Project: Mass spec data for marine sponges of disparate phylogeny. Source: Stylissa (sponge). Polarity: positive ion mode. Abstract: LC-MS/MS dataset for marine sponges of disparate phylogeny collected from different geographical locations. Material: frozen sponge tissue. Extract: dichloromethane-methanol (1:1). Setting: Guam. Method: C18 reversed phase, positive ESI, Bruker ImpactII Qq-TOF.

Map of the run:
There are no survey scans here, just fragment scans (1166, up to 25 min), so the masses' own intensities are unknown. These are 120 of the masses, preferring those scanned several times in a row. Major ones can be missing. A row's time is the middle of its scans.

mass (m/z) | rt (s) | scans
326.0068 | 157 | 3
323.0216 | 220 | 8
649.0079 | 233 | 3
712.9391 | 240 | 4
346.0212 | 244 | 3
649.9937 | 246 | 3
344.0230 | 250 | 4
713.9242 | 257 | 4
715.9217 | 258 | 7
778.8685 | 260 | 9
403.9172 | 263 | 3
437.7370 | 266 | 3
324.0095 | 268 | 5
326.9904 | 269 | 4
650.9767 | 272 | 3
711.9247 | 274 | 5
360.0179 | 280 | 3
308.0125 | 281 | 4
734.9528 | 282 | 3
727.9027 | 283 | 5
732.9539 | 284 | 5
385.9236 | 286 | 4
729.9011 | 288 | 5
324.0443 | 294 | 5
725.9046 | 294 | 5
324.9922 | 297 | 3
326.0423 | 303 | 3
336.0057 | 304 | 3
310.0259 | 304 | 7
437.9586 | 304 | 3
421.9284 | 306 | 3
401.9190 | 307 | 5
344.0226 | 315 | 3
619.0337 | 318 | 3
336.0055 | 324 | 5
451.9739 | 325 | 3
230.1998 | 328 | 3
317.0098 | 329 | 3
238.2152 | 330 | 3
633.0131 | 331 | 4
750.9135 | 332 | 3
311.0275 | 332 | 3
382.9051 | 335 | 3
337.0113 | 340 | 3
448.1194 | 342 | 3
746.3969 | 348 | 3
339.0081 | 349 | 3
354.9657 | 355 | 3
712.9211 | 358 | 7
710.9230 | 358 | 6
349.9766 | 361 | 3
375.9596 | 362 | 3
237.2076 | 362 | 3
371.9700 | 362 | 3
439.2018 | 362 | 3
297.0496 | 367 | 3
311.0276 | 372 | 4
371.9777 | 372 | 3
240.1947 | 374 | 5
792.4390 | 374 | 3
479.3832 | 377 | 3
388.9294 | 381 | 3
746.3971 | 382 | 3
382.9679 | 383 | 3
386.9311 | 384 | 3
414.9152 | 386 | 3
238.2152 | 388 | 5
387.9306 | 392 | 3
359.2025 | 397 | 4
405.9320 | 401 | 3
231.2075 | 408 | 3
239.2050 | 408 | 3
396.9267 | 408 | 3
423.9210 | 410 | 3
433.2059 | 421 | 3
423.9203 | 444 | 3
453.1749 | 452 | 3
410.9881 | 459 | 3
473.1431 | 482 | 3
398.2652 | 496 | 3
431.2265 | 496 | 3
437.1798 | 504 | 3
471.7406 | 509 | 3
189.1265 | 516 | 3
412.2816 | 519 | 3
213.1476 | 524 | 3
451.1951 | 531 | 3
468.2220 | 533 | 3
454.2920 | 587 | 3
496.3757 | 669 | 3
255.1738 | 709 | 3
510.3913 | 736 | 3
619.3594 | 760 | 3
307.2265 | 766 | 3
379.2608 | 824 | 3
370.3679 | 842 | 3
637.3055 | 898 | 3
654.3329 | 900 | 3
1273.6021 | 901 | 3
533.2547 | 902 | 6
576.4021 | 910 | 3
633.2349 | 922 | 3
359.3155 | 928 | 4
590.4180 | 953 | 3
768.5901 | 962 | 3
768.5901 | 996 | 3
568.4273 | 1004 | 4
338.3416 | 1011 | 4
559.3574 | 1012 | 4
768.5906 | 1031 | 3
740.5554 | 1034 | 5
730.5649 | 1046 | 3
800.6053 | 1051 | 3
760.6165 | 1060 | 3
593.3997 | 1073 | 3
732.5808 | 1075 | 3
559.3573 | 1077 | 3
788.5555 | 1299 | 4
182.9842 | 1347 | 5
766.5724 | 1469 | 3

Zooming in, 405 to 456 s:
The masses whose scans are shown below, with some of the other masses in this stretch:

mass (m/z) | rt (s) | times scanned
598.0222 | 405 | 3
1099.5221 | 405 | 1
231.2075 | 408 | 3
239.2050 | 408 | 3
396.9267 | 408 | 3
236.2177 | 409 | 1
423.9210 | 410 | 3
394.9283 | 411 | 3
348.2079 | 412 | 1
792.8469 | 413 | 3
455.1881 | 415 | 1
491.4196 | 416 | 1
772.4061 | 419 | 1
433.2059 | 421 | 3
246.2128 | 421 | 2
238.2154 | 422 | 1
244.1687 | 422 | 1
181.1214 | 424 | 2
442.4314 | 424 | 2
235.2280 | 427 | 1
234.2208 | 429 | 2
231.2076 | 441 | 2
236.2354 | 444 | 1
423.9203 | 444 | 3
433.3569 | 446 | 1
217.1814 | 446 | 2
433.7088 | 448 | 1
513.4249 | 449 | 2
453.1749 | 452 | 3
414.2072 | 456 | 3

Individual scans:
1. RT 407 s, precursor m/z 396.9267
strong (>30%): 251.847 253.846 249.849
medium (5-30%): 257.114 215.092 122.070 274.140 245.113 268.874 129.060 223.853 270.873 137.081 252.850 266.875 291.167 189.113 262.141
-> Reads as inorganic or metal-containing ion. A better scan would help confirm this.

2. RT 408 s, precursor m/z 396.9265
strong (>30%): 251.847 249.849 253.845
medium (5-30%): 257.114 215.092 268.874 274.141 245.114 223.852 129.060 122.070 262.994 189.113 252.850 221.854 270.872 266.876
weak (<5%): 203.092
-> Reads as inorganic or metal-containing ion. A better scan would help confirm this.

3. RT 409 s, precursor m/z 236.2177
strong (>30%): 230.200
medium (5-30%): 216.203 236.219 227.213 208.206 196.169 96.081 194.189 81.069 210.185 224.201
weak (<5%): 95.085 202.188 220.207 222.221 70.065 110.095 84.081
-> No confident match or formula.

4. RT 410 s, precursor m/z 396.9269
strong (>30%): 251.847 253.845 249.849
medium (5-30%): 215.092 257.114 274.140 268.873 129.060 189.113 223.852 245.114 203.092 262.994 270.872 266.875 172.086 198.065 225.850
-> Reads as inorganic or metal-containing ion. A better scan would help confirm this.

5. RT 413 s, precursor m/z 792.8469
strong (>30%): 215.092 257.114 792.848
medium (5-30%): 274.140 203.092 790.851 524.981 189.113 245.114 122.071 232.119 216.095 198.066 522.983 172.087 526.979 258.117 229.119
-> By mass alone: 172.087 C10H10N3+, 122.071 C6H8N3+.

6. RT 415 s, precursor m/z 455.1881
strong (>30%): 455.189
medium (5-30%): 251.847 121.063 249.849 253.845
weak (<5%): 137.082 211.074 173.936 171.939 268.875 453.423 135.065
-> Composition C20H32NaO10+; not identified further. This ion alone may not settle the call.

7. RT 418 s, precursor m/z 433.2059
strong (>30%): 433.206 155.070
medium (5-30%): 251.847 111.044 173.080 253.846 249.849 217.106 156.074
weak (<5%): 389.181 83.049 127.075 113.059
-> Tentatively 1,4,7,14,17,20-hexaoxacyclohexacosane-8,13,21,26-tetrone, O=C1CCCCC(=O)OCCOCCOC(=O)CCCCC(=O)OCCOCCO1 (C20H32O10, [M+H]+).
Ranked candidates for C20H32O10 [M+H]+: 0.63 1,4,7,14,17,20-hexaoxacyclohexacosane-8,13,21,26-tetrone, O=C1CCCCC(=O)OCCOCCOC(=O)CCCCC(=O)OCCOCCO1 | 0.37 something else
Peak formulas, by exact mass: 83.049 C5H7O+ | 111.044 C6H7O2+ | 113.059 C6H9O2+ | 127.075 C7H11O2+ | 155.070 C8H11O3+ | 173.080 C8H13O4+ | 217.106 C10H17O5+ | 389.181 C18H29O9+ (loss of C2H4O) | 433.206 precursor

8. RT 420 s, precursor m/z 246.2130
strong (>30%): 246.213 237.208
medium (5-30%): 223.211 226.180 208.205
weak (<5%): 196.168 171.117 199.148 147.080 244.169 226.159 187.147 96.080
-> Unknown.

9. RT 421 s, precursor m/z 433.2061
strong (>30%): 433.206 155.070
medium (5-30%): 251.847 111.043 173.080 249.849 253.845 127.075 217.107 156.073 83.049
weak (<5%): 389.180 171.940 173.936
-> Tentatively 1,4,7,14,17,20-hexaoxacyclohexacosane-8,13,21,26-tetrone, O=C1CCCCC(=O)OCCOCCOC(=O)CCCCC(=O)OCCOCCO1 (C20H32O10, [M+H]+).
Ranked candidates for C20H32O10 [M+H]+: 0.62 1,4,7,14,17,20-hexaoxacyclohexacosane-8,13,21,26-tetrone, O=C1CCCCC(=O)OCCOCCOC(=O)CCCCC(=O)OCCOCCO1 | 0.38 something else
Peak formulas, by exact mass: 83.049 C5H7O+ | 111.043 C6H7O2+ | 127.075 C7H11O2+ | 155.070 C8H11O3+ | 173.080 C8H13O4+ | 217.107 C10H17O5+ | 389.180 C18H29O9+ (loss of C2H4O) | 433.206 precursor

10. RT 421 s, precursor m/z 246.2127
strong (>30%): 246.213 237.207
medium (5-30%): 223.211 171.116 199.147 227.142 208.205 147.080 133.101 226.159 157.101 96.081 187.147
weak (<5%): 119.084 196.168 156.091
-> No confident match or formula.

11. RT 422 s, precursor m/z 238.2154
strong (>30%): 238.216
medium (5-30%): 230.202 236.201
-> Composition C15H28NO+; not identified further. A better scan would help confirm this.

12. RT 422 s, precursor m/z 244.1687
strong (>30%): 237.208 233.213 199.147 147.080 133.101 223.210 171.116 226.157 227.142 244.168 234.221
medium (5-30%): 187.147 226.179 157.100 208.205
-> Losses from the precursor: NH3 to 227.142, H2O to 226.157, CH3NO to 199.147. By mass alone: 171.116 C13H15+, 133.101 C10H13+.

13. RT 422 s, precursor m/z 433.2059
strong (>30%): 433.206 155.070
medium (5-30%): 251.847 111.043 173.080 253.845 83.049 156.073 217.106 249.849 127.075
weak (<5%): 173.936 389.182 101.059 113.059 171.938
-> Tentatively 1,4,7,14,17,20-hexaoxacyclohexacosane-8,13,21,26-tetrone, O=C1CCCCC(=O)OCCOCCOC(=O)CCCCC(=O)OCCOCCO1 (C20H32O10, [M+H]+). Class: Carboxylic acids and derivatives.
Ranked candidates for C20H32O10 [M+H]+: 0.63 1,4,7,14,17,20-hexaoxacyclohexacosane-8,13,21,26-tetrone, O=C1CCCCC(=O)OCCOCCOC(=O)CCCCC(=O)OCCOCCO1 | 0.37 something else
Peak formulas, by exact mass: 83.049 C5H7O+ | 101.059 C5H9O2+ | 111.043 C6H7O2+ | 113.059 C6H9O2+ | 127.075 C7H11O2+ | 155.070 C8H11O3+ | 173.080 C8H13O4+ | 217.106 C10H17O5+ | 433.206 precursor

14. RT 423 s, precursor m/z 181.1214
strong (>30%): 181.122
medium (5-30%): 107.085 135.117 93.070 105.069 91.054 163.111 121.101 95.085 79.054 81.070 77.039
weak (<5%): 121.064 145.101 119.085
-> Level 3: C11H16O2 | [M+H]+ | Dihydroactinidiolide or isomer | C1(C)(C)CCCC2(C)OC(=O)C=C12.
Peak formulas, by exact mass: 79.054 C6H7+ | 81.070 C6H9+ | 91.054 C7H7+ (loss of C4H10O2) | 93.070 C7H9+ (loss of C4H8O2) | 95.085 C7H11+ (loss of C4H6O2) | 105.069 C8H9+ (loss of C3H8O2) | 107.085 C8H11+ (loss of C3H6O2) | 119.085 C9H11+ (loss of C2H6O2) | 121.064 C8H9O+ (loss of C3H8O) | 121.101 C9H13+ (loss of C2H4O2) | 135.117 C10H15+ (loss of CH2O2) | 145.101 C11H13+ (loss of 2 H2O) | 163.111 C11H15O+ (loss of H2O) | 181.122 precursor

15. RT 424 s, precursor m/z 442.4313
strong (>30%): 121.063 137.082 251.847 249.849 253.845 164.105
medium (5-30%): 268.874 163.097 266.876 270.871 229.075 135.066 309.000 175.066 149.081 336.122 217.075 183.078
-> By mass alone: 135.066 C6H7N4+.

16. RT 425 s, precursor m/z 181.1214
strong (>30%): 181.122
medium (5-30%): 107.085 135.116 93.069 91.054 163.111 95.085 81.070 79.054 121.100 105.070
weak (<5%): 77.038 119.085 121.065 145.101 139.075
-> Likely formula C11H16O2 ([M+H]+, ion C11H17O2+).
Ranked candidates for C11H16O2 [M+H]+: 0.14 Dihydroactinidiolide, CC1(C)CCCC2(C)OC(=O)C=C12 | 0.86 something else
Peak formulas, by exact mass: 77.038 C6H5+ | 79.054 C6H7+ | 81.070 C6H9+ | 91.054 C7H7+ (loss of C4H10O2) | 93.069 C7H9+ (loss of C4H8O2) | 95.085 C7H11+ (loss of C4H6O2) | 105.070 C8H9+ (loss of C3H8O2) | 107.085 C8H11+ (loss of C3H6O2) | 119.085 C9H11+ (loss of C2H6O2) | 121.065 C8H9O+ (loss of C3H8O) | 121.100 C9H13+ (loss of C2H4O2) | 135.116 C10H15+ (loss of CH2O2) | 139.075 C8H11O2+ (loss of C3H6) | 145.101 C11H13+ (loss of 2 H2O) | 163.111 C11H15O+ (loss of H2O) | 181.122 precursor

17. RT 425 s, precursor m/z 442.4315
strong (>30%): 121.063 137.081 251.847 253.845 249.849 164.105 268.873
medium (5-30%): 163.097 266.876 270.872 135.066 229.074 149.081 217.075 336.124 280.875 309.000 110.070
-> By mass alone: 163.097 C8H11N4+, 135.066 C6H7N4+.

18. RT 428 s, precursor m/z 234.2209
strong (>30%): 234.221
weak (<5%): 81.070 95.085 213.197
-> Composition C16H28N+; not identified further.
Peak formulas, by exact mass: 81.070 C6H9+ | 95.085 C7H11+ | 234.221 precursor

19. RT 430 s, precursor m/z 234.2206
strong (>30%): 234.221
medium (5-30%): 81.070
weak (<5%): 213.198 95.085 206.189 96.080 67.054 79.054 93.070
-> Likely formula C16H27N ([M+H]+, ion C16H28N+).
Peak formulas, by exact mass: 67.054 C5H7+ | 79.054 C6H7+ | 81.070 C6H9+ | 93.070 C7H9+ | 95.085 C7H11+ | 96.080 C6H10N+ | 206.189 C14H24N+ (loss of C2H4) | 234.221 precursor

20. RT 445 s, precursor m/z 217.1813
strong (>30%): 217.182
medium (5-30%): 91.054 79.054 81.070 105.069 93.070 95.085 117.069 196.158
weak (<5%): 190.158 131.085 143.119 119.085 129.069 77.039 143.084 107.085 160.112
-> By mass alone: 160.112 C11H14N+.

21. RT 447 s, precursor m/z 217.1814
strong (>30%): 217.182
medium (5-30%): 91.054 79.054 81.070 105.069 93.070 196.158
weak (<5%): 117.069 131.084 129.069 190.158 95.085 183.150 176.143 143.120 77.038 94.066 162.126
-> Unknown.

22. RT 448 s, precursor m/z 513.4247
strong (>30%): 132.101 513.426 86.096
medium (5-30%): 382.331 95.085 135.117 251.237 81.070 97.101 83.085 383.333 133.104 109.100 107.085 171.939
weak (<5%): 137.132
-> Likely formula C29H56N2O5 ([M+H]+, ion C29H57N2O5+). Class: Carboxylic acids and derivatives.
Peak formulas, by exact mass: 81.070 C6H9+ | 83.085 C6H11+ | 86.096 C5H12N+ | 95.085 C7H11+ | 97.101 C7H13+ | 107.085 C8H11+ | 132.101 C6H14NO2+ | 135.117 C10H15+ | 137.132 C10H17+ | 251.237 C17H31O+ | 382.331 C23H44NO3+ | 513.426 precursor

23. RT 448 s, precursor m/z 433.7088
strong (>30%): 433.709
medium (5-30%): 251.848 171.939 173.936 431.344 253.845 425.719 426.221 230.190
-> Reads as inorganic or metal-containing ion.

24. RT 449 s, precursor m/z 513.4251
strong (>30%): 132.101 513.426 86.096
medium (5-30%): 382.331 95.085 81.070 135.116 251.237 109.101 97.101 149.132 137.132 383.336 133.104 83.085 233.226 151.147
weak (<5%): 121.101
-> Likely formula C29H56N2O5 ([M+H]+, ion C29H57N2O5+). Class: Carboxylic acids and derivatives.
Peak formulas, by exact mass: 81.070 C6H9+ | 83.085 C6H11+ | 86.096 C5H12N+ | 95.085 C7H11+ | 97.101 C7H13+ | 109.101 C8H13+ | 121.101 C9H13+ | 132.101 C6H14NO2+ | 135.116 C10H15+ | 137.132 C10H17+ | 149.132 C11H17+ | 151.147 C11H19+ | 233.226 C17H29+ | 251.237 C17H31O+ | 382.331 C23H44NO3+ | 513.426 precursor

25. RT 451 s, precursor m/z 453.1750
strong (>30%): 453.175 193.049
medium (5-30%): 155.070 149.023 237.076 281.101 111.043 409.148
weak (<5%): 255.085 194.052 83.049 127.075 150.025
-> Best ion formula, uncertain: C22H29O10+.
Peak formulas, by exact mass: 83.049 C5H7O+ | 111.043 C6H7O2+ | 127.075 C7H11O2+ | 149.023 C8H5O3+ | 155.070 C8H11O3+ | 193.049 C10H9O4+ | 237.076 C12H13O5+ | 255.085 C12H15O6+ | 281.101 C14H17O6+ | 409.148 C20H25O9+ (loss of C2H4O) | 453.175 precursor

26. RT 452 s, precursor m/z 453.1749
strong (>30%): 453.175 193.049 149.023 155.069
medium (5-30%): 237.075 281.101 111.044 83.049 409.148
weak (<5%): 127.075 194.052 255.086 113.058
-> Best ion formula, uncertain: C22H29O10+. Class: Carboxylic acids and derivatives.
Peak formulas, by exact mass: 83.049 C5H7O+ | 111.044 C6H7O2+ | 127.075 C7H11O2+ | 149.023 C8H5O3+ | 155.069 C8H11O3+ | 193.049 C10H9O4+ | 237.075 C12H13O5+ | 255.086 C12H15O6+ | 281.101 C14H17O6+ | 409.148 C20H25O9+ (loss of C2H4O) | 453.175 precursor

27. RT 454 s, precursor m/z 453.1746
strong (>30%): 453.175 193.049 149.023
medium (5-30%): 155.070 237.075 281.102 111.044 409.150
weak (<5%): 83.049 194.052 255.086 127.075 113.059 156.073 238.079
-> [M+H]+ of C22H28O10; a weak lead is O=C1CCCCC(=O)OCCOCCOC(=O)c2cccc(c2)C(=O)OCCOCCO1 or something close to it. Class: Carboxylic acids and derivatives.
Peak formulas, by exact mass: 83.049 C5H7O+ | 111.044 C6H7O2+ | 113.059 C6H9O2+ | 127.075 C7H11O2+ | 149.023 C8H5O3+ | 155.070 C8H11O3+ | 193.049 C10H9O4+ | 237.075 C12H13O5+ | 255.086 C12H15O6+ | 281.102 C14H17O6+ | 409.150 C20H25O9+ (loss of C2H4O) | 453.175 precursor

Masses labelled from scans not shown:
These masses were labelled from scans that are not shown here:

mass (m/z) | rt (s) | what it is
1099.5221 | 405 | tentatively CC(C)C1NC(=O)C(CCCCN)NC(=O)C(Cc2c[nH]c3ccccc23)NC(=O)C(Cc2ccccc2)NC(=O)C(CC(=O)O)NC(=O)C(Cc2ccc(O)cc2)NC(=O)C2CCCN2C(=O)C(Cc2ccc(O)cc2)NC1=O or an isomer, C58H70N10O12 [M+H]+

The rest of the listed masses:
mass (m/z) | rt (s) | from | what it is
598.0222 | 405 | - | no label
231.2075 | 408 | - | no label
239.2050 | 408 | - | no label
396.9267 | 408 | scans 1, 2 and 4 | probably an inorganic or metal-containing ion
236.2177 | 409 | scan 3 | no label
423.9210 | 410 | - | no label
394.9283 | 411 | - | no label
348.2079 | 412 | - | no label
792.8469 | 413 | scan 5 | no label
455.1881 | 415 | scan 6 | probably C20H32NaO10+
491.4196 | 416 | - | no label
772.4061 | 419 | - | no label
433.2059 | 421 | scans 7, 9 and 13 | tentatively 1,4,7,14,17,20-hexaoxacyclohexacosane-8,13,21,26-tetrone, C20H32O10 [M+H]+, usually a lab contaminant
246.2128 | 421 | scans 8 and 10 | no label
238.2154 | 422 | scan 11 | probably C15H28NO+
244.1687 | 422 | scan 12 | no label
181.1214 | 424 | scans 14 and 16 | tentatively Dihydroactinidiolide or an isomer, C11H16O2 [M+H]+
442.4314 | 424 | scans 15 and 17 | no label
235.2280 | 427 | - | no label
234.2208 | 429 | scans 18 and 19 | probably C16H27N [M+H]+
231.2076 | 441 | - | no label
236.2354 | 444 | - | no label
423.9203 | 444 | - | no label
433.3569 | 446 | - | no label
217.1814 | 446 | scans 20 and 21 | no label
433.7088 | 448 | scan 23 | probably an inorganic or metal-containing ion
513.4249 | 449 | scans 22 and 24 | probably C29H56N2O5 [M+H]+
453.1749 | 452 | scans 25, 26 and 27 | tentatively O=C1CCCCC(=O)OCCOCCOC(=O)c2cccc(c2)C(=O)OCCOCCO1 or an isomer, C22H28O10 [M+H]+, usually a lab contaminant
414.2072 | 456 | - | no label